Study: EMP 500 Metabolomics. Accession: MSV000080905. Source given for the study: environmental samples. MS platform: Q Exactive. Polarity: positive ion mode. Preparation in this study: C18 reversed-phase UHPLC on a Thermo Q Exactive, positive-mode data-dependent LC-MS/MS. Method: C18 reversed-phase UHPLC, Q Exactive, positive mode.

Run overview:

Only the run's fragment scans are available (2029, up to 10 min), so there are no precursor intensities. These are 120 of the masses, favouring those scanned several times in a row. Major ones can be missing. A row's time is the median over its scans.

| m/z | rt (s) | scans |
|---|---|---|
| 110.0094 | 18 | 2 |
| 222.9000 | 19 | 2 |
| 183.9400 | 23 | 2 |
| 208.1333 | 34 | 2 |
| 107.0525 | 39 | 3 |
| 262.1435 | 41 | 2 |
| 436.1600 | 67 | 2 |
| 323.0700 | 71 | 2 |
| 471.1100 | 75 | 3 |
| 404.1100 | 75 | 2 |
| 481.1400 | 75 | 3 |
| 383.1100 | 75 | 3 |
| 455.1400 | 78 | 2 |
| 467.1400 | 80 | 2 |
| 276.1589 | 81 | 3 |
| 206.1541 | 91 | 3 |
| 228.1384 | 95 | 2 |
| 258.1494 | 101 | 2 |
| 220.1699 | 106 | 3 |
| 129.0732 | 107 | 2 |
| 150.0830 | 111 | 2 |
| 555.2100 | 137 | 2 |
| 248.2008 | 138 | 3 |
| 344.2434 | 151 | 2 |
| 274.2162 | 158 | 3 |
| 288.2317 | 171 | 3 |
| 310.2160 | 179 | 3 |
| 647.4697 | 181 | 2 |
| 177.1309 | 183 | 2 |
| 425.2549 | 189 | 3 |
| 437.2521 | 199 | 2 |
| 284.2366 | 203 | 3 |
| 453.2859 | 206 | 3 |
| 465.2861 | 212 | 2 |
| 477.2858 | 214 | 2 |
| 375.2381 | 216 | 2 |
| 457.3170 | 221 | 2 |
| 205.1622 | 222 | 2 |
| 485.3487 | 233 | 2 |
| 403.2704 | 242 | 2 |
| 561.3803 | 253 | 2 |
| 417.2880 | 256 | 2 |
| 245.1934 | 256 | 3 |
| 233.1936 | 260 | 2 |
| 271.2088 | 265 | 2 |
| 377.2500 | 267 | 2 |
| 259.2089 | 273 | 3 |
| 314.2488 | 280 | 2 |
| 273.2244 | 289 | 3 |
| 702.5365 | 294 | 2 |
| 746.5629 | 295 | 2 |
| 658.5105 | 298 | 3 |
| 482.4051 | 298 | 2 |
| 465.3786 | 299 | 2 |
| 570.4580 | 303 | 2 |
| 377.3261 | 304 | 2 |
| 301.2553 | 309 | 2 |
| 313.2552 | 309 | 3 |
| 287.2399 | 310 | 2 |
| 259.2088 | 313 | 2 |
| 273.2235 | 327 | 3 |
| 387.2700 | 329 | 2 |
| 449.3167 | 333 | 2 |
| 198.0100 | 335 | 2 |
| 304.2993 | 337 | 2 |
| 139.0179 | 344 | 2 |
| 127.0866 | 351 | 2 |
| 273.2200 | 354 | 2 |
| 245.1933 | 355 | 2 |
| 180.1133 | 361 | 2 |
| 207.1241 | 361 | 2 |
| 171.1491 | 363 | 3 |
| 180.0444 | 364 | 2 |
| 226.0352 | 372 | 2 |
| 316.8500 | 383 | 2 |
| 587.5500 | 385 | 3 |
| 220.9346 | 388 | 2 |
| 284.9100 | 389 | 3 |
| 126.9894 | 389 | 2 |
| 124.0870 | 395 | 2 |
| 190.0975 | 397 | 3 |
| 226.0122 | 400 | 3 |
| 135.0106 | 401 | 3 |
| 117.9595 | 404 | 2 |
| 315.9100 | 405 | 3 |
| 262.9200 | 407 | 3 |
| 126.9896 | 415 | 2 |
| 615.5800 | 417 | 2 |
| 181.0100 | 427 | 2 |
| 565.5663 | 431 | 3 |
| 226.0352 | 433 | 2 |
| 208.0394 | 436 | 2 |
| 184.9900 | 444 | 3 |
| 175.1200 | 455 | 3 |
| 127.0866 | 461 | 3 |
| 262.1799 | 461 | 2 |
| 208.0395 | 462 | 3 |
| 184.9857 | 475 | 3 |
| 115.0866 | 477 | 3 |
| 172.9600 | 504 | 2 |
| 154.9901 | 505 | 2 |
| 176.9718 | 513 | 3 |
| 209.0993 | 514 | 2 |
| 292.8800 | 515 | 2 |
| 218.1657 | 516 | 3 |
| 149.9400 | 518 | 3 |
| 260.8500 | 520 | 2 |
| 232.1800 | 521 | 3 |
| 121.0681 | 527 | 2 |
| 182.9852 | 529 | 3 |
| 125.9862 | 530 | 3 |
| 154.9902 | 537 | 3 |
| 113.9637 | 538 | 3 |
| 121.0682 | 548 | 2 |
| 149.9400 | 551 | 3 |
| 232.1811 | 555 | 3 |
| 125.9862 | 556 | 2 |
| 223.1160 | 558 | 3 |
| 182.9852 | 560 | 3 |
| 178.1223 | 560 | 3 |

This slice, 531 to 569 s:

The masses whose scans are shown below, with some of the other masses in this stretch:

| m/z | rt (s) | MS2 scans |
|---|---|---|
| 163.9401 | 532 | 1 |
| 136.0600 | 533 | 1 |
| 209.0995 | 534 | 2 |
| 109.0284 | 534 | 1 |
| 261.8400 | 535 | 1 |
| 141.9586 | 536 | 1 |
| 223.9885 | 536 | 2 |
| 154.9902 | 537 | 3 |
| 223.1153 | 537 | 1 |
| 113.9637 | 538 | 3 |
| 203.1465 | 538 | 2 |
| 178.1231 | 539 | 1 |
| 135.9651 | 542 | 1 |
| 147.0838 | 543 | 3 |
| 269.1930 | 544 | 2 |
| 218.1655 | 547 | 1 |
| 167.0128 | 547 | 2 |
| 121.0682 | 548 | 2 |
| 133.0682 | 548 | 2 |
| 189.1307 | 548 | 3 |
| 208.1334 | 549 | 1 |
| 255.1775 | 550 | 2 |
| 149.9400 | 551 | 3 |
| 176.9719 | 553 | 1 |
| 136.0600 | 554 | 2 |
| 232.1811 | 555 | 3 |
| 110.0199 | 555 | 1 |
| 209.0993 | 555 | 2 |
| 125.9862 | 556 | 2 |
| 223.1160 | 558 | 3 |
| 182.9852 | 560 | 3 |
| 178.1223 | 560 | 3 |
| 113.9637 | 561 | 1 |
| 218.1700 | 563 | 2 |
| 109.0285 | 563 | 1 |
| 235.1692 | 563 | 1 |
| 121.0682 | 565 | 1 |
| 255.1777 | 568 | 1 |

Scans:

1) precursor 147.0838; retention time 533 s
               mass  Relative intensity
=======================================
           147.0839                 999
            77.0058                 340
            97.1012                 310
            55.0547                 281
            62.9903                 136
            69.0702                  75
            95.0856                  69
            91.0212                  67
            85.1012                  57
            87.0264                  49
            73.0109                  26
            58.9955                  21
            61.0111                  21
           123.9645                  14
C7H15OS+; most likely C7H14OS as [M+H]+. No structure assigned.
Peaks: 55.0547 C4H7+ (loss of C3H8OS); 58.9955 C2H3S+ (loss of C5H12O); 61.0111 C2H5S+ (loss of C5H10O); 62.9903 CH3OS+ (loss of C6H12); 69.0702 C5H9+ (loss of C2H6OS); 73.0109 C3H5S+ (loss of C4H10O); 77.0058 C2H5OS+ (loss of C5H10); 85.1012 C6H13+ (loss of CH2OS); 87.0264 C4H7S+ (loss of C3H8O); 91.0212 C3H7OS+ (loss of C4H8); 95.0856 C7H11+; 97.1012 C7H13+ (loss of H2OS); 147.0839 precursor

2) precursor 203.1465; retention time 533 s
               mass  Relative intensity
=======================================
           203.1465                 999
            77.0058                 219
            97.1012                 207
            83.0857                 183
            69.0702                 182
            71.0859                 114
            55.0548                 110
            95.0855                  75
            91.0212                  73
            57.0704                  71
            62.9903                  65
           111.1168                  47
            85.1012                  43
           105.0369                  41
C11H23OS+; most likely C11H22OS as [M+H]+. No structure assigned.
Peaks: 55.0548 C4H7+ (loss of C7H16OS); 57.0704 C4H9+ (loss of C7H14OS); 62.9903 CH3OS+ (loss of C10H20); 69.0702 C5H9+ (loss of C6H14OS); 71.0859 C5H11+ (loss of C6H12OS); 77.0058 C2H5OS+ (loss of C9H18); 83.0857 C6H11+ (loss of C5H12OS); 85.1012 C6H13+ (loss of C5H10OS); 91.0212 C3H7OS+ (loss of C8H16); 95.0855 C7H11+; 97.1012 C7H13+ (loss of C4H10OS); 105.0369 C4H9OS+ (loss of C7H14); 111.1168 C8H15+ (loss of C3H8OS); 203.1465 precursor

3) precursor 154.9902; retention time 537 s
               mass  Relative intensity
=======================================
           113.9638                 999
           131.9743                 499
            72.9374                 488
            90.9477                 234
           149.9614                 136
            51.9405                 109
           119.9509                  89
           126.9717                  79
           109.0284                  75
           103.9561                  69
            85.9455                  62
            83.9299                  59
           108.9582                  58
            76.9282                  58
Reads as inorganic or metal-containing ion.

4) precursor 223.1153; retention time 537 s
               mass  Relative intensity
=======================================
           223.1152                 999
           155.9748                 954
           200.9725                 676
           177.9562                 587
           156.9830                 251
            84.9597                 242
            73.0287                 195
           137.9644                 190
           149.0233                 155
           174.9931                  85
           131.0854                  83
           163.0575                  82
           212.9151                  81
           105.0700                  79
Best ion formula, uncertain: C13H19OS+. This spectrum alone may not be enough to confirm it. Some main peaks are unassigned, so the spectrum may be mixed.

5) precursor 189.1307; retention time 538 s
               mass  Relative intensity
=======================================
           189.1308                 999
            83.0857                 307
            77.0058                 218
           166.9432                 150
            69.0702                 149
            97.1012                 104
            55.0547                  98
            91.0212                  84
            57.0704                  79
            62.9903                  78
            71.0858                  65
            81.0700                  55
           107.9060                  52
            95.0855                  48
C10H21OS+; most likely C10H20OS as [M+H]+. No structure assigned.
Peaks: 55.0547 C4H7+ (loss of C6H14OS); 57.0704 C4H9+ (loss of C6H12OS); 62.9903 CH3OS+ (loss of C9H18); 69.0702 C5H9+ (loss of C5H12OS); 71.0858 C5H11+ (loss of C5H10OS); 77.0058 C2H5OS+ (loss of C8H16); 81.0700 C6H9+; 83.0857 C6H11+ (loss of C4H10OS); 91.0212 C3H7OS+ (loss of C7H14); 95.0855 C7H11+; 97.1012 C7H13+ (loss of C3H8OS); 189.1308 precursor

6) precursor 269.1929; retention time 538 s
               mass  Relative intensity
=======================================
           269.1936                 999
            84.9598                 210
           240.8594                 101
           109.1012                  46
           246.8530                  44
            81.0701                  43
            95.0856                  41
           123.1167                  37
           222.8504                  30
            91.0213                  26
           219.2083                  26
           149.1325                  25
Fragments with one fitting formula: 149.1325 C11H17+, 123.1167 C9H15+, 109.1012 C8H13+, 95.0856 C7H11+, 81.0701 C6H9+.

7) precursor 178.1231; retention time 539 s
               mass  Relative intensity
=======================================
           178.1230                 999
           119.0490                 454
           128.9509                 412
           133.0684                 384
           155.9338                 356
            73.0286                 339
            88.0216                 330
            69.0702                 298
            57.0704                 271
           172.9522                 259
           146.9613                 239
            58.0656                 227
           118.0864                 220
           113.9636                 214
C11H16NO+; most likely C11H15NO as [M+H]+. No structure assigned. Some main peaks are unassigned, so the spectrum may be mixed.

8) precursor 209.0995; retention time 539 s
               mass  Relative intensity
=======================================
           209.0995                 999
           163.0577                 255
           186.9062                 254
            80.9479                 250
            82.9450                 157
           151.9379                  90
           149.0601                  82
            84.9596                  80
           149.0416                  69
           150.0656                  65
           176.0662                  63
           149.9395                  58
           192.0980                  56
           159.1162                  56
Best ion formula, uncertain: C12H17OS+. This spectrum alone may not be enough to confirm it.

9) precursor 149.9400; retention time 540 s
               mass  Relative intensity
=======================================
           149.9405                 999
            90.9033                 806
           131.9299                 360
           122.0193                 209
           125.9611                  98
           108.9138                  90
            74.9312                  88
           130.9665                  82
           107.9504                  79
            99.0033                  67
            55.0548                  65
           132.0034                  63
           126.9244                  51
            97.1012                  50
Reads as inorganic or metal-containing ion.

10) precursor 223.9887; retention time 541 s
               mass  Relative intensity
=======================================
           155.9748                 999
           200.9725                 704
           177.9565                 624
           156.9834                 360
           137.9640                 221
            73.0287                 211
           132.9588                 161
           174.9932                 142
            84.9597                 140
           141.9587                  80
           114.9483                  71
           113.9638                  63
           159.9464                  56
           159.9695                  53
Reads as inorganic or metal-containing ion.

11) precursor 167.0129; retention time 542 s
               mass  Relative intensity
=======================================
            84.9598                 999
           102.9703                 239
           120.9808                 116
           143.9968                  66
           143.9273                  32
Reads as inorganic or metal-containing ion.

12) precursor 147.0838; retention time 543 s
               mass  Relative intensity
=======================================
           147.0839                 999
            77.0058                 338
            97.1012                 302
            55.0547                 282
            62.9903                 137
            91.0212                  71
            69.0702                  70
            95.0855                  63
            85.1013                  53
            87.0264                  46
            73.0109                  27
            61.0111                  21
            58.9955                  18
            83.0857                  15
C7H15OS+; most likely C7H14OS as [M+H]+. No structure assigned.
Peaks: 55.0547 C4H7+ (loss of C3H8OS); 58.9955 C2H3S+ (loss of C5H12O); 61.0111 C2H5S+ (loss of C5H10O); 62.9903 CH3OS+ (loss of C6H12); 69.0702 C5H9+ (loss of C2H6OS); 73.0109 C3H5S+ (loss of C4H10O); 77.0058 C2H5OS+ (loss of C5H10); 83.0857 C6H11+ (loss of CH4OS); 85.1013 C6H13+ (loss of CH2OS); 87.0264 C4H7S+ (loss of C3H8O); 91.0212 C3H7OS+ (loss of C4H8); 95.0855 C7H11+; 97.1012 C7H13+ (loss of H2OS); 147.0839 precursor

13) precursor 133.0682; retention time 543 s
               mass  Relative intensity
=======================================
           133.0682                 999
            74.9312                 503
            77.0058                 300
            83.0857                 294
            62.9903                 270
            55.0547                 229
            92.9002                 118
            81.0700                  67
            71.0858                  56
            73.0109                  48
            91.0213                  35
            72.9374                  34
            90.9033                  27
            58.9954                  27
Best ion formula, uncertain: C6H13OS+.
Peaks: 55.0547 C4H7+ (loss of C2H6OS); 58.9954 C2H3S+ (loss of C4H10O); 62.9903 CH3OS+ (loss of C5H10); 71.0858 C5H11+ (loss of CH2OS); 73.0109 C3H5S+ (loss of C3H8O); 77.0058 C2H5OS+ (loss of C4H8); 81.0700 C6H9+; 83.0857 C6H11+ (loss of H2OS); 91.0213 C3H7OS+ (loss of C3H6); 133.0682 precursor
Possible structures for C6H12OS [M+H]+ (probability): 0.17 1-sulfinylhexane, CCCCCC=S=O; 0.04 3-methyl-1-sulfinylpentane, CCC(C)CC=S=O; 0.79 none of these

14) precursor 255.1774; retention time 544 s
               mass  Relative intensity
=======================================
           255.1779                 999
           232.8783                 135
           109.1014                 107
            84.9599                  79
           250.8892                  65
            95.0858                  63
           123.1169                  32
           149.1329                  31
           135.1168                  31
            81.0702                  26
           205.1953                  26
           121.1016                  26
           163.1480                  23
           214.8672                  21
Fragments with one fitting formula: 163.1480 C12H19+, 149.1329 C11H17+, 135.1168 C10H15+, 123.1169 C9H15+, 121.1016 C9H13+, 109.1014 C8H13+, 95.0858 C7H11+, 81.0702 C6H9+.

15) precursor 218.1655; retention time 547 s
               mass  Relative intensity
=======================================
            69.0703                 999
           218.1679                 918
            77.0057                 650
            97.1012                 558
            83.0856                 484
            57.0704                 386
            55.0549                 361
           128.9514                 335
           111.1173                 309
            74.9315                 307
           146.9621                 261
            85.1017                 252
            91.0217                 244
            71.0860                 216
Best ion formula, uncertain: C12H25OS+. What was isolated is the M+1 isotope of that ion.

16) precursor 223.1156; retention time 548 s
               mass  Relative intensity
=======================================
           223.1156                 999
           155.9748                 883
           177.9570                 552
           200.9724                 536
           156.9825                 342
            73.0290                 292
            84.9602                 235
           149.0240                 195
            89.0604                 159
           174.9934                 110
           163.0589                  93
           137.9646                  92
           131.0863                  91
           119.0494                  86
Fragments with one fitting formula: 131.0863 C10H11+.

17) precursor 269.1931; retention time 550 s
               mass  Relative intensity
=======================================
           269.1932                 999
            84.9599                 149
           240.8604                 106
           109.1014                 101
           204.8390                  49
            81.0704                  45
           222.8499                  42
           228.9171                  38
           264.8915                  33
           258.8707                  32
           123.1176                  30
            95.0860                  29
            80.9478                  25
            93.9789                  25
Fragments with one fitting formula: 123.1176 C9H15+, 109.1014 C8H13+, 95.0860 C7H11+, 81.0704 C6H9+.

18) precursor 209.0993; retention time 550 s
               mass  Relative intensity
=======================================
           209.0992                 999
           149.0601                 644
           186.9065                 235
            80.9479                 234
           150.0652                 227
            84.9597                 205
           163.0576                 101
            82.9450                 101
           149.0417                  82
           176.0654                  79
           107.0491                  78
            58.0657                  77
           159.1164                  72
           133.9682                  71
Best ion formula, uncertain: C12H17OS+. This spectrum alone may not be enough to confirm it.

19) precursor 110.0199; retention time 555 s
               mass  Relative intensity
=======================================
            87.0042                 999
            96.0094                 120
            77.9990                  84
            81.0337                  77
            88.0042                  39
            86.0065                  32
Reads as inorganic or metal-containing ion.

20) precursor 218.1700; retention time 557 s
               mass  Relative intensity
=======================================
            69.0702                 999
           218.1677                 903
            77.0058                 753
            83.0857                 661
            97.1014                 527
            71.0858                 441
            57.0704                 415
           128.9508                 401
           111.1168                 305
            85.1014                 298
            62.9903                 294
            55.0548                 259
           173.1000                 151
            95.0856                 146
Fragments with one fitting formula: 111.1168 C8H15+, 97.1014 C7H13+, 85.1014 C6H13+, 83.0857 C6H11+, 71.0858 C5H11+, 69.0702 C5H9+, 57.0704 C4H9+, 55.0548 C4H7+.

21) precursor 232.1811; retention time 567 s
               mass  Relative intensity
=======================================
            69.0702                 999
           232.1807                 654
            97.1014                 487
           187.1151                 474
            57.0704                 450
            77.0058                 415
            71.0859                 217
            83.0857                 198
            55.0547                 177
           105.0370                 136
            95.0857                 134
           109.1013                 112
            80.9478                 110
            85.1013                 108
Fragments with one fitting formula: 109.1013 C8H13+, 97.1014 C7H13+, 95.0857 C7H11+, 85.1013 C6H13+, 83.0857 C6H11+, 71.0859 C5H11+, 69.0702 C5H9+, 57.0704 C4H9+, 55.0547 C4H7+.

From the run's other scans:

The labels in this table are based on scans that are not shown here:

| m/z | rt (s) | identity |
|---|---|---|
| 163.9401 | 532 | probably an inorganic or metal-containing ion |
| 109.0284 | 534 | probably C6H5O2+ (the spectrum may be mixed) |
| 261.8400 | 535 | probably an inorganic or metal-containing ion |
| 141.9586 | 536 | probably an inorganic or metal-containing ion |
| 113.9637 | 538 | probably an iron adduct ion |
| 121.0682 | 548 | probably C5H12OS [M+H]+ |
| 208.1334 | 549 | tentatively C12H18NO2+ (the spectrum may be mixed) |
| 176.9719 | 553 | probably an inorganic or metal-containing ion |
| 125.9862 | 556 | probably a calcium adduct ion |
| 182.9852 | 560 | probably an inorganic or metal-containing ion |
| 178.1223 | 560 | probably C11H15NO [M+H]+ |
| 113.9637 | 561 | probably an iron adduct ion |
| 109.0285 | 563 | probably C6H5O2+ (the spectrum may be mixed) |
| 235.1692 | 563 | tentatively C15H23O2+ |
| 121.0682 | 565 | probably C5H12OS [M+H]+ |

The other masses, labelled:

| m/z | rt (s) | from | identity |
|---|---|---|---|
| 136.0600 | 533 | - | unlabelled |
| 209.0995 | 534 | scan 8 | tentatively C12H17OS+ |
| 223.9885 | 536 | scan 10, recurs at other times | probably an inorganic or metal-containing ion (perhaps background, or a peak's tail) |
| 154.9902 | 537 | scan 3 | probably an inorganic or metal-containing ion |
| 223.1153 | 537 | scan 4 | tentatively C13H19OS+ (the spectrum may be mixed) |
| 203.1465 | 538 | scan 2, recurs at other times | probably C11H22OS [M+H]+ (perhaps background, or a peak's tail) |
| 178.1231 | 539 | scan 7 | probably C11H15NO [M+H]+ (the spectrum may be mixed) |
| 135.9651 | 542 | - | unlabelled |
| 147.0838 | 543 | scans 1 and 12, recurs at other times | probably C7H14OS [M+H]+ (perhaps background, or a peak's tail) |
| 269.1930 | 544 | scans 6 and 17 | unlabelled |
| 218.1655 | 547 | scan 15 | perhaps an isotope peak of C12H25OS+ |
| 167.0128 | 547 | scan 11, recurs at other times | probably an inorganic or metal-containing ion (perhaps background, or a peak's tail) |
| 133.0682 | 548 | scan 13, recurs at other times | tentatively C6H13OS+ (perhaps background, or a peak's tail) |
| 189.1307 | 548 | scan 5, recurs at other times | probably C10H20OS [M+H]+ (perhaps background, or a peak's tail) |
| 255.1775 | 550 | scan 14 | unlabelled |
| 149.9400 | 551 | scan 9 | probably an inorganic or metal-containing ion |
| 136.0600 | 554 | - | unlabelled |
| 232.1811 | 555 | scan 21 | unlabelled |
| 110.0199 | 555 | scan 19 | probably an inorganic or metal-containing ion |
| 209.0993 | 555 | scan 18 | tentatively C12H17OS+ |
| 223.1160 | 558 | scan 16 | unlabelled |
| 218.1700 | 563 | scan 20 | unlabelled |
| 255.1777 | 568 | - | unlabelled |